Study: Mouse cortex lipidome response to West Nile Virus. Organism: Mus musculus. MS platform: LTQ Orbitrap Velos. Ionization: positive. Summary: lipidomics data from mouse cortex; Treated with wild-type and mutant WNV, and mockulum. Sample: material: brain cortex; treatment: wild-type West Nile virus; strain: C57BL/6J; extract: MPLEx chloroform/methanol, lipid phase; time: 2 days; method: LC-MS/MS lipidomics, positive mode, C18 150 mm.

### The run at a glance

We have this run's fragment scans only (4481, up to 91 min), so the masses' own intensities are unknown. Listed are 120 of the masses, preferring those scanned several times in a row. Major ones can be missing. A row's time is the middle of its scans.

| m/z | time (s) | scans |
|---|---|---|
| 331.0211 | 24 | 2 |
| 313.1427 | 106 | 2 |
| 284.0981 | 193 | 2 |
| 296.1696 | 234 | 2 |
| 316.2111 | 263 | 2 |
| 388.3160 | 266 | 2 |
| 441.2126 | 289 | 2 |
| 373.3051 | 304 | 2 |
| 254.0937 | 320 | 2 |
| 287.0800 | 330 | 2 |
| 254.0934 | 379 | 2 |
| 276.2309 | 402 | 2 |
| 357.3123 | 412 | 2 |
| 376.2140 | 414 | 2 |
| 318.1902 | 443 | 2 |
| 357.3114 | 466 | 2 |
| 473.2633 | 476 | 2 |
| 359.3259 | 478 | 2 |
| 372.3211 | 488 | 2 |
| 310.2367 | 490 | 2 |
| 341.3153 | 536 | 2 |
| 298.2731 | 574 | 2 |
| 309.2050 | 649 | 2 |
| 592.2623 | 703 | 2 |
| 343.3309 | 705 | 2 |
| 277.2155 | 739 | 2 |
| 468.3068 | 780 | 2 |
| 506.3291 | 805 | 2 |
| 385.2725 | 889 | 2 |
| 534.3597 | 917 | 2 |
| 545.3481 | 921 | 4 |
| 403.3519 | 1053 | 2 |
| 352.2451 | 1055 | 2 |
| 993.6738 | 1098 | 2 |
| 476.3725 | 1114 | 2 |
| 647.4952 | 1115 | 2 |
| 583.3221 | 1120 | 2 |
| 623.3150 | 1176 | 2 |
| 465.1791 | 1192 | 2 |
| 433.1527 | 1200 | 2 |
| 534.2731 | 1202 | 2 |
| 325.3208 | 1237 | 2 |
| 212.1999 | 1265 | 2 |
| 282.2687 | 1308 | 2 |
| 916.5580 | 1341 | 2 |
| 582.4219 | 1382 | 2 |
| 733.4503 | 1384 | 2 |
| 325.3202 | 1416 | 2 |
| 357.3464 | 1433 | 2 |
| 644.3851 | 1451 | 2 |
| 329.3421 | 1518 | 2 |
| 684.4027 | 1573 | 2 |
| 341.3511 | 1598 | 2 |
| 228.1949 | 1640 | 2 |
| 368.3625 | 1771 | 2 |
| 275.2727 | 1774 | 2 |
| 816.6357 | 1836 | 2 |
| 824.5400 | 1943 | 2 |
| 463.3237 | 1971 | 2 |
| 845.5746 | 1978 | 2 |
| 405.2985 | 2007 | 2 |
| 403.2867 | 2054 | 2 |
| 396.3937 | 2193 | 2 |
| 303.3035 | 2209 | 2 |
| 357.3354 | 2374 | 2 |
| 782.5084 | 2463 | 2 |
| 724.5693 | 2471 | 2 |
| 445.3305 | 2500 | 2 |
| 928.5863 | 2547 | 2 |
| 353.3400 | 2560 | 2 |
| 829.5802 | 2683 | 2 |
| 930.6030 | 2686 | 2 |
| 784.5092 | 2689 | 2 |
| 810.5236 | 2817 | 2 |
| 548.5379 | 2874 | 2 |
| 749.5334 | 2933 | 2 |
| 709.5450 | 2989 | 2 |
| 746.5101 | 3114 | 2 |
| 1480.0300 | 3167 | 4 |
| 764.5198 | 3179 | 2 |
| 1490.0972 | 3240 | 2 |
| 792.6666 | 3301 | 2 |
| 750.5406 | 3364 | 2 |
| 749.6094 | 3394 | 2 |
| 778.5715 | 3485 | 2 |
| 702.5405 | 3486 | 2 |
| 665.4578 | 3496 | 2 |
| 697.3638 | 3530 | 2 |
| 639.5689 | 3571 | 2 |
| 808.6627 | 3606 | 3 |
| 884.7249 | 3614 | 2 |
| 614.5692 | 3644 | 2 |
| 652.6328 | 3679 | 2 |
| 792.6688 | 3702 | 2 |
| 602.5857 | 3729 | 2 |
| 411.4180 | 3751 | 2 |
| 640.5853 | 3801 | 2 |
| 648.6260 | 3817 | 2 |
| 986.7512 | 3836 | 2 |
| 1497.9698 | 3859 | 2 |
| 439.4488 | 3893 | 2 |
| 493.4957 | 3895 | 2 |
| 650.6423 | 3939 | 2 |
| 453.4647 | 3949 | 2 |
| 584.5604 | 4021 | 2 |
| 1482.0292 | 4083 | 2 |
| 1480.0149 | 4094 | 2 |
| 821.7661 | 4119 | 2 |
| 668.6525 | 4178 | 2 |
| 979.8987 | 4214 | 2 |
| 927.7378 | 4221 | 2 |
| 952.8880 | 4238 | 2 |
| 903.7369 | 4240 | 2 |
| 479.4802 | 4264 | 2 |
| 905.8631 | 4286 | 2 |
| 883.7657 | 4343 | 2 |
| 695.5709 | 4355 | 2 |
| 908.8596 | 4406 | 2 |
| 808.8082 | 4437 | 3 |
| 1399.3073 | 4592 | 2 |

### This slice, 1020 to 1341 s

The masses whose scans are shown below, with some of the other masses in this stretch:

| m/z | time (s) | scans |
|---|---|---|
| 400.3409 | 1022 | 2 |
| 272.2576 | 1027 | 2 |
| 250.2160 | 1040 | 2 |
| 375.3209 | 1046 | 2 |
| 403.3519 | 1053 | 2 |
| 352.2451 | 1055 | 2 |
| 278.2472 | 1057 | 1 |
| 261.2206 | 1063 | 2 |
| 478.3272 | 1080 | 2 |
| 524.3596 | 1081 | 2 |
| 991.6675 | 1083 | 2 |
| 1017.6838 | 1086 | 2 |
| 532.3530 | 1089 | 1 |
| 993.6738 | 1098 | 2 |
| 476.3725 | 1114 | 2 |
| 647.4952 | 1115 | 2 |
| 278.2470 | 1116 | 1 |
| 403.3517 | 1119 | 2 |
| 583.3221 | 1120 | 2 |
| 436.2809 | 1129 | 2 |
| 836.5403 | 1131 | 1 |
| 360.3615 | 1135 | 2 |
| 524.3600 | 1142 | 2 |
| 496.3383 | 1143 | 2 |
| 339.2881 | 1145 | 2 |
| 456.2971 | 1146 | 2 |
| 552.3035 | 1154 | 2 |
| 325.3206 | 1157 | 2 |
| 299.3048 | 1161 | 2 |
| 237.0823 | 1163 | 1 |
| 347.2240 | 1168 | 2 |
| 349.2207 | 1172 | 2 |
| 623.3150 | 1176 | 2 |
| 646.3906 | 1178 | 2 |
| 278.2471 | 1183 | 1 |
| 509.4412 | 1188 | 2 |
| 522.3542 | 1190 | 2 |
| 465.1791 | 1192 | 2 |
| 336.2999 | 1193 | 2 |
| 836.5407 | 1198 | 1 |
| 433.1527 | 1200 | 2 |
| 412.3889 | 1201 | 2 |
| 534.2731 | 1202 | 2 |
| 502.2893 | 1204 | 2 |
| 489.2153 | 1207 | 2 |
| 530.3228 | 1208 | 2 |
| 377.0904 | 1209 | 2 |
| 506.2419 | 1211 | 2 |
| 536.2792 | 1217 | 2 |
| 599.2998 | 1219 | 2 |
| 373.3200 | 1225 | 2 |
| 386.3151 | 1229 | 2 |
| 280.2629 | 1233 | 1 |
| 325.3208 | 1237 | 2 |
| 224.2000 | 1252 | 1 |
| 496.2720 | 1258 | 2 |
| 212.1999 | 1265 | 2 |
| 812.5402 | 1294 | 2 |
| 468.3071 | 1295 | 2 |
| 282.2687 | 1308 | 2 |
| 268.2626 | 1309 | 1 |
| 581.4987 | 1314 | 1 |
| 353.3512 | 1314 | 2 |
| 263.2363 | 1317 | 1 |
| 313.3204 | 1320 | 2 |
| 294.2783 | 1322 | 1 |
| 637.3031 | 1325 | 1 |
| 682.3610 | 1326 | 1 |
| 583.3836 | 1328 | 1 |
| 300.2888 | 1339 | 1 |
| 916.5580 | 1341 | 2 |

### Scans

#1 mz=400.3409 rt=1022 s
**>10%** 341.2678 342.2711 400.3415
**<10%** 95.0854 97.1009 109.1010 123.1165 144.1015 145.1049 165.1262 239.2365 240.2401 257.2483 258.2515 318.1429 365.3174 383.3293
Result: The ion is C23H46NO4+. Likely class: Fatty Acyls.
Fragment ions: 400.3415: C23H46NO4+ (precursor); 341.2678: C20H37O4+; 239.2365: C16H31O+; 144.1015: C7H14NO2+; 123.1165: C9H15+; 109.1010: C8H13+; 95.0854: C7H11+

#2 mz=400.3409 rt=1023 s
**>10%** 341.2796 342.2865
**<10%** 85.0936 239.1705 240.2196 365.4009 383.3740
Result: Ion formula probably C23H46NO4+. Some main peaks are unassigned, so the spectrum may be mixed.

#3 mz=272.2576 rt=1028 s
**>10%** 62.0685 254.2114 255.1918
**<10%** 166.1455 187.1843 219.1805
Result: The ion is C16H34NO2+. Some main peaks are unassigned, so the spectrum may be mixed.

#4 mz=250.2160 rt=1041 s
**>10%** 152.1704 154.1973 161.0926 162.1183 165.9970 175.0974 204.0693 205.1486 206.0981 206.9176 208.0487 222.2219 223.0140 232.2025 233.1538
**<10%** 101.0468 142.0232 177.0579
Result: Ion formula probably C16H28NO+. A better scan would help confirm this.

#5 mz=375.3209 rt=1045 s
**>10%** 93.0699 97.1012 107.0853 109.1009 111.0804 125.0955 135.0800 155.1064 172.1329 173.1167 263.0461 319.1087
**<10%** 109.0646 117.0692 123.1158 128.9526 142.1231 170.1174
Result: Fragments with one fitting formula: 172.1329 C9H18NO2+, 170.1174 C9H16NO2+, 155.1064 C9H15O2+, 142.1231 C8H16NO+, 117.0692 C9H9+, 111.0804 C7H11O+, 109.1009 C8H13+, 109.0646 C7H9O+, 107.0853 C8H11+, 97.1012 C7H13+, 93.0699 C7H9+. Formula: undetermined. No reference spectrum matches.

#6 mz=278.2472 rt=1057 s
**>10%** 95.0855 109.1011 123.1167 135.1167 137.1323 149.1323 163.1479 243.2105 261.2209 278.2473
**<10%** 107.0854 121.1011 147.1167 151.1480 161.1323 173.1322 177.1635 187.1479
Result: The ion is C18H32NO+.
Fragment ions: 278.2473: C18H32NO+ (precursor); 261.2209: C18H29O+; 243.2105: C18H27+; 177.1635: C13H21+; 163.1479: C12H19+; 161.1323: C12H17+; 151.1480: C11H19+; 149.1323: C11H17+; 147.1167: C11H15+; 137.1323: C10H17+; 135.1167: C10H15+; 123.1167: C9H15+; 121.1011: C9H13+; 109.1011: C8H13+; 107.0854: C8H11+; 95.0855: C7H11+

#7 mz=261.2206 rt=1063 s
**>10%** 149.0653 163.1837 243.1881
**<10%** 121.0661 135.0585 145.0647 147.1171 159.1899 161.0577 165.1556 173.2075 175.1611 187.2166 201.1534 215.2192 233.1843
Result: The ion is C18H29O+. A better scan would help confirm this. Some main peaks are unassigned, so the spectrum may be mixed.

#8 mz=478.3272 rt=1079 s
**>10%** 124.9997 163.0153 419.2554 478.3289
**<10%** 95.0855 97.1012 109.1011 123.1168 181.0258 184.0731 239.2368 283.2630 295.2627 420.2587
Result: Likely the lipid LPC O-16:2 (C24H48NO6P, [M+H]+).
Fragment ions: 478.3289: C24H49NO6P+ (precursor); 419.2554: C21H40O6P+; 283.2630: C18H35O2+; 239.2368: C16H31O+; 184.0731: C5H15NO4P+; 181.0258: C5H10O5P+; 163.0153: C5H8O4P+; 124.9997: C2H6O4P+; 109.1011: C8H13+; 95.0855: C7H11+

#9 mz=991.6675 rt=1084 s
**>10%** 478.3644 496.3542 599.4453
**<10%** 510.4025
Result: The ion is C48H101N2O14P2+. A better scan would help confirm this.
Fragment ions: 599.4453: C29H63N2O10+; 496.3542: C28H51NO4P+; 478.3644: C25H53NO5P+

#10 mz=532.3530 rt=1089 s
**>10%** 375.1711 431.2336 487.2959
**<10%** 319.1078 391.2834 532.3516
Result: Neutral losses: C2H7N to 487.2959. Candidate ion formulas, none certain: C31H51NO4P+ 0.81. If right, neutral C31H50NO4P, [M+H]+. Assuming C31H51NO4P+: fragments: 487.2959 C29H44O4P+, 431.2336 C25H36O4P+, 375.1711 C21H28O4P+, 319.1078 C17H20O4P+. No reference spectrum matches.

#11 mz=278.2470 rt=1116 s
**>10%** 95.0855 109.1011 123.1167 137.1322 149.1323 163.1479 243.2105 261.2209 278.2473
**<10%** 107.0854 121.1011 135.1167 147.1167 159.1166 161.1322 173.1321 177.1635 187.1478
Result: The ion is C18H32NO+.
Fragment ions: 278.2473: C18H32NO+ (precursor); 261.2209: C18H29O+; 243.2105: C18H27+; 177.1635: C13H21+; 163.1479: C12H19+; 161.1322: C12H17+; 149.1323: C11H17+; 147.1167: C11H15+; 137.1322: C10H17+; 135.1167: C10H15+; 123.1167: C9H15+; 121.1011: C9H13+; 109.1011: C8H13+; 107.0854: C8H11+; 95.0855: C7H11+

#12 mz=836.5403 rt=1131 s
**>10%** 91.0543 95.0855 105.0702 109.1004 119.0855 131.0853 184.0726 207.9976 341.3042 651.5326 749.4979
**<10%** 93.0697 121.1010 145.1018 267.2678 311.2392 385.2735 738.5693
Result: [M+H]+ of PS 40:6, C46H78NO10P (rule-based lipid annotation).
Fragment ions: 385.2735: C25H37O3+; 341.3042: C21H41O3+; 267.2678: C18H35O+; 145.1018: C11H13+; 131.0853: C10H11+; 121.1010: C9H13+; 119.0855: C9H11+; 109.1004: C8H13+; 105.0702: C8H9+; 95.0855: C7H11+; 93.0697: C7H9+; 91.0543: C7H7+

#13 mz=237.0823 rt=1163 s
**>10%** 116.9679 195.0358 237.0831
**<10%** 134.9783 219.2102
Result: Likely inorganic or metal-containing ion.

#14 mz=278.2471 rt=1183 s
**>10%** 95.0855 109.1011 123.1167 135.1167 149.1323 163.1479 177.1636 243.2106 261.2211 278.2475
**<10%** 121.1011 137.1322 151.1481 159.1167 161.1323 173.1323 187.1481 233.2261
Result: The ion is C18H32NO+.
Fragment ions: 278.2475: C18H32NO+ (precursor); 261.2211: C18H29O+; 243.2106: C18H27+; 233.2261: C17H29+; 177.1636: C13H21+; 163.1479: C12H19+; 161.1323: C12H17+; 151.1481: C11H19+; 149.1323: C11H17+; 137.1322: C10H17+; 135.1167: C10H15+; 123.1167: C9H15+; 121.1011: C9H13+; 109.1011: C8H13+; 95.0855: C7H11+

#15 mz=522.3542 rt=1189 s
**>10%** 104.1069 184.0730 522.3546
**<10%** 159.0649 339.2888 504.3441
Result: lysophosphatidylcholine; LPC 18:1; C26H52NO7P; [M+H]+. The chain is known only by its carbons and double bonds.
Fragment ions: 522.3546: C26H53NO7P+ (precursor); 504.3441: C26H51NO6P+; 184.0730: C5H15NO4P+; 159.0649: C7H11O4+; 104.1069: C5H14NO+

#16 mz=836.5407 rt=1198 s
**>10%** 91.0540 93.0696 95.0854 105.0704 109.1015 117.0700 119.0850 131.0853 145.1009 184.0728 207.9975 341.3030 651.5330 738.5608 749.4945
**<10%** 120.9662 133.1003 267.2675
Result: phosphatidylserine; PS 40:6; C46H78NO10P; [M+H]+.
Fragment ions: 341.3030: C21H41O3+; 267.2675: C18H35O+; 145.1009: C11H13+; 133.1003: C10H13+; 131.0853: C10H11+; 119.0850: C9H11+; 117.0700: C9H9+; 109.1015: C8H13+; 105.0704: C8H9+; 95.0854: C7H11+; 93.0696: C7H9+; 91.0540: C7H7+

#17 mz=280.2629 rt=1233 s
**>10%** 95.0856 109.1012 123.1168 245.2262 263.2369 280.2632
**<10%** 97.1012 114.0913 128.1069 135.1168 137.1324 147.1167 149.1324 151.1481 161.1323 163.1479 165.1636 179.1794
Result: The ion is C18H34NO+.
Fragment ions: 280.2632: C18H34NO+ (precursor); 263.2369: C18H31O+; 245.2262: C18H29+; 179.1794: C13H23+; 165.1636: C12H21+; 163.1479: C12H19+; 151.1481: C11H19+; 149.1324: C11H17+; 147.1167: C11H15+; 137.1324: C10H17+; 135.1168: C10H15+; 128.1069: C7H14NO+; 123.1168: C9H15+; 114.0913: C6H12NO+; 109.1012: C8H13+; 97.1012: C7H13+; 95.0856: C7H11+

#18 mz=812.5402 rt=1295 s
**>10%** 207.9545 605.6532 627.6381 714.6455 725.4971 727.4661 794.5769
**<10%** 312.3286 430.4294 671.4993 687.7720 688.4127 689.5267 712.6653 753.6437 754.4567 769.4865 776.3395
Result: Ion formula probably C44H79NO10P+. Some main peaks are unassigned, so the spectrum may be mixed.

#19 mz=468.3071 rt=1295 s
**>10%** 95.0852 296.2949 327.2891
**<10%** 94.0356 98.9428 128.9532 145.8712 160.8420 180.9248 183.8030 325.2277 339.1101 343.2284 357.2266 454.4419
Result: lysophosphatidylethanolamine; LPE 17:0; C22H46NO7P; [M+H]+.
Fragment ions: 327.2891: C20H39O3+; 296.2949: C19H38NO+; 95.0852: C7H11+

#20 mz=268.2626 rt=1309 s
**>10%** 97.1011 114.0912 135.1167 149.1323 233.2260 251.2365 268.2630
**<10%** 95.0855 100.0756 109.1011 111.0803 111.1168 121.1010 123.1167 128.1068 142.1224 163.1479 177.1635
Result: Tentatively the lipid FA 17:1 amide (C17H33NO, [M+H]+).
Fragment ions: 268.2630: C17H34NO+ (precursor); 251.2365: C17H31O+; 233.2260: C17H29+; 142.1224: C8H16NO+; 135.1167: C10H15+; 128.1068: C7H14NO+; 123.1167: C9H15+; 121.1010: C9H13+; 114.0912: C6H12NO+; 111.1168: C8H15+; 111.0803: C7H11O+; 109.1011: C8H13+; 100.0756: C5H10NO+; 97.1011: C7H13+; 95.0855: C7H11+

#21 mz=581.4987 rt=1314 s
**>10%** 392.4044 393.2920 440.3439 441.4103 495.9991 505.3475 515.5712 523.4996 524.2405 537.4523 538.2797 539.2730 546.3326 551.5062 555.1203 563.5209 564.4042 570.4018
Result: Ion formula probably C36H66N2NaO2+. This ion alone may not settle the call.

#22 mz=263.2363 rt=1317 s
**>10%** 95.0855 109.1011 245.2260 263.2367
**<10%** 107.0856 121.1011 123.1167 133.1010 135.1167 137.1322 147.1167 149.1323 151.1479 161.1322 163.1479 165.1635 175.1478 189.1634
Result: The ion is C18H31O+. Likely class: Fatty Acyls.
Fragment ions: 263.2367: C18H31O+ (precursor); 245.2260: C18H29+; 189.1634: C14H21+; 175.1478: C13H19+; 165.1635: C12H21+; 163.1479: C12H19+; 161.1322: C12H17+; 151.1479: C11H19+; 149.1323: C11H17+; 147.1167: C11H15+; 137.1322: C10H17+; 135.1167: C10H15+; 133.1010: C10H13+; 123.1167: C9H15+; 121.1011: C9H13+; 109.1011: C8H13+; 107.0856: C8H11+; 95.0855: C7H11+

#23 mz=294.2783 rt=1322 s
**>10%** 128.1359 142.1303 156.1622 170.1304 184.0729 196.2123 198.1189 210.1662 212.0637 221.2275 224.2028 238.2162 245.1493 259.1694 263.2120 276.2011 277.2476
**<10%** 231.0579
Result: The ion is C19H36NO+. A better scan would help confirm this. Some main peaks are unassigned, so the spectrum may be mixed.

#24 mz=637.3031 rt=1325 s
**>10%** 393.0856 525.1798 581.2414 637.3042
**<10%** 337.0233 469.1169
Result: Neutral losses: C4H8 to 581.2414. Candidate ion formulas, none certain: C27H50NaO15+ 0.40. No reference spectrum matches.

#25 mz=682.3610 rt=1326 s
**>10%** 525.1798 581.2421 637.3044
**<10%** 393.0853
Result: Neutral losses: C2H7N to 637.3044. Candidate ion formulas, none certain: C31H56NO15+ 0.75. Assuming C31H56NO15+: assigned product ions: 637.3044 C29H49O15+, 581.2421 C25H41O15+, 525.1798 C21H33O15+. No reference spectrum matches.

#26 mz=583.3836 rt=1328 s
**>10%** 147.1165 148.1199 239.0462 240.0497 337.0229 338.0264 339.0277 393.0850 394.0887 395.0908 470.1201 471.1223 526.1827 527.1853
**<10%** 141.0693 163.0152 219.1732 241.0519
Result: Fragments with one fitting formula: 147.1165 C11H15+, 141.0693 C11H9+. Formula: undetermined. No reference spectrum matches.

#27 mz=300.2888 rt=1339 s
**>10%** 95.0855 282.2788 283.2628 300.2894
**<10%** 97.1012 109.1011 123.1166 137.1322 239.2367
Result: Likely Palmitoylethanolamide, CCCCCCCCCCCCCCCC(=O)NCCO or a close isomer (C18H37NO2, [M+H]+). Likely class: Organonitrogen compounds.
Fragment ions: 300.2894: C18H38NO2+ (precursor); 283.2628: C18H35O2+; 282.2788: C18H36NO+; 239.2367: C16H31O+; 123.1166: C9H15+; 109.1011: C8H13+; 97.1012: C7H13+; 95.0855: C7H11+

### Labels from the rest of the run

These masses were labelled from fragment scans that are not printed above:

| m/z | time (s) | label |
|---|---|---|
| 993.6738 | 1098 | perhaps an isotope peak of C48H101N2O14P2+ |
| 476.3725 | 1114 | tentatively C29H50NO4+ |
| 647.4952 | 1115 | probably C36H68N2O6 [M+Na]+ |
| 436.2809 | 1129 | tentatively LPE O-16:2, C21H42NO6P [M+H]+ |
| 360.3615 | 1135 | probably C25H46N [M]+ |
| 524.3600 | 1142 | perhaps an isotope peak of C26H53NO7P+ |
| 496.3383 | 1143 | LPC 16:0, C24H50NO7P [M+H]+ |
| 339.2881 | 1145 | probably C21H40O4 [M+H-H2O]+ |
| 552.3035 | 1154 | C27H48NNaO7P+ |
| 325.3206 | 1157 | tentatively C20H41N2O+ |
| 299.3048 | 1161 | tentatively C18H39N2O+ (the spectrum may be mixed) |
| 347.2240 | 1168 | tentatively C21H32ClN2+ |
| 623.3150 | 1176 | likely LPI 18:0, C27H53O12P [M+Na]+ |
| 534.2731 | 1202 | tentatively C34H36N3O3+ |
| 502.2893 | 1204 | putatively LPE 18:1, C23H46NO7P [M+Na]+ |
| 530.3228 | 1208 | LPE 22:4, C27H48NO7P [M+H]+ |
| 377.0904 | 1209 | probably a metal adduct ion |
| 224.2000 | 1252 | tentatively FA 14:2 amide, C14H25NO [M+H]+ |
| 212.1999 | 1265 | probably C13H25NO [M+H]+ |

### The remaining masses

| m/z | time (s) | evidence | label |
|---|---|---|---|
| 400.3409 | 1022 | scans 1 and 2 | C23H46NO4+ |
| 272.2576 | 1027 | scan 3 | probably C16H34NO2+ (the spectrum may be mixed) |
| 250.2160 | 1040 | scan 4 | tentatively C16H28NO+ |
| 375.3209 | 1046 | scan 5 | unassigned |
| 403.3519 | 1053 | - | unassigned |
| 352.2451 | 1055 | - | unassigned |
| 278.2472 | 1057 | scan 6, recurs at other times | C18H32NO+ (perhaps background, or a peak's tail) |
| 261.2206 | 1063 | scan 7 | probably C18H29O+ (the spectrum may be mixed) |
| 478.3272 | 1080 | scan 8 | likely LPC O-16:2, C24H48NO6P [M+H]+ |
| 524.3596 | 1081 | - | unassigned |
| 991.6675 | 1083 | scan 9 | probably C48H101N2O14P2+ |
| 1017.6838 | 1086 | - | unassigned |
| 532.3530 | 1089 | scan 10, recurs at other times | unassigned (perhaps background, or a peak's tail) |
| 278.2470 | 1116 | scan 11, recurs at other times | C18H32NO+ (perhaps background, or a peak's tail) |
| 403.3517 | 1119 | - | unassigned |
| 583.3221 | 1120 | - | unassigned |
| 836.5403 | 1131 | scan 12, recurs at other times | PS 40:6, C46H78NO10P [M+H]+ (perhaps background, or a peak's tail) |
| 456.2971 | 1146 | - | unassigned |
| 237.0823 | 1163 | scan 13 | probably an inorganic or metal-containing ion |
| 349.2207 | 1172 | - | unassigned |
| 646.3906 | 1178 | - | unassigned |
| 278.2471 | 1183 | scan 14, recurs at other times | C18H32NO+ (perhaps background, or a peak's tail) |
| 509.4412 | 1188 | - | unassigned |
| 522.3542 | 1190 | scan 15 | LPC 18:1, C26H52NO7P [M+H]+ |
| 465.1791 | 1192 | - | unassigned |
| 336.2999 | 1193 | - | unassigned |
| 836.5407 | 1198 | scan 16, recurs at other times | PS 40:6, C46H78NO10P [M+H]+ (perhaps background, or a peak's tail) |
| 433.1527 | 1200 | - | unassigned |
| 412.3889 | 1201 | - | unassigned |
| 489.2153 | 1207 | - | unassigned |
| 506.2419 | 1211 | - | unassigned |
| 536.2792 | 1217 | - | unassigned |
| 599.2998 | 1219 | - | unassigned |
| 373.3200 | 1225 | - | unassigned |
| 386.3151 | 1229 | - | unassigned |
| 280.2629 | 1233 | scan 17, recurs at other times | C18H34NO+ (perhaps background, or a peak's tail) |
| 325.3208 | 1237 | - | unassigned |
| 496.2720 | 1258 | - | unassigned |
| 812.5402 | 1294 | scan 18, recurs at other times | tentatively C44H79NO10P+ (the spectrum may be mixed) (perhaps background, or a peak's tail) |
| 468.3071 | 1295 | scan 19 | LPE 17:0, C22H46NO7P [M+H]+ |
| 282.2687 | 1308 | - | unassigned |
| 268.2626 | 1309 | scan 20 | tentatively FA 17:1 amide, C17H33NO [M+H]+, usually a lab contaminant |
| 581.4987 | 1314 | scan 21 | tentatively C36H66N2NaO2+ |
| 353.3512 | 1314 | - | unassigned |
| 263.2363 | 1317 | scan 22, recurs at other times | C18H31O+ (perhaps background, or a peak's tail) |
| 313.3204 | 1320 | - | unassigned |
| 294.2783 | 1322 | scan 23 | probably C19H36NO+ (the spectrum may be mixed) |
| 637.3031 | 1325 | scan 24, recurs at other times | unassigned (perhaps background, or a peak's tail) |
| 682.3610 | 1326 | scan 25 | unassigned |
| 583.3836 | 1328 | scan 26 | unassigned |
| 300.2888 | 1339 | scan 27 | likely Palmitoylethanolamide or an isomer, C18H37NO2 [M+H]+ |
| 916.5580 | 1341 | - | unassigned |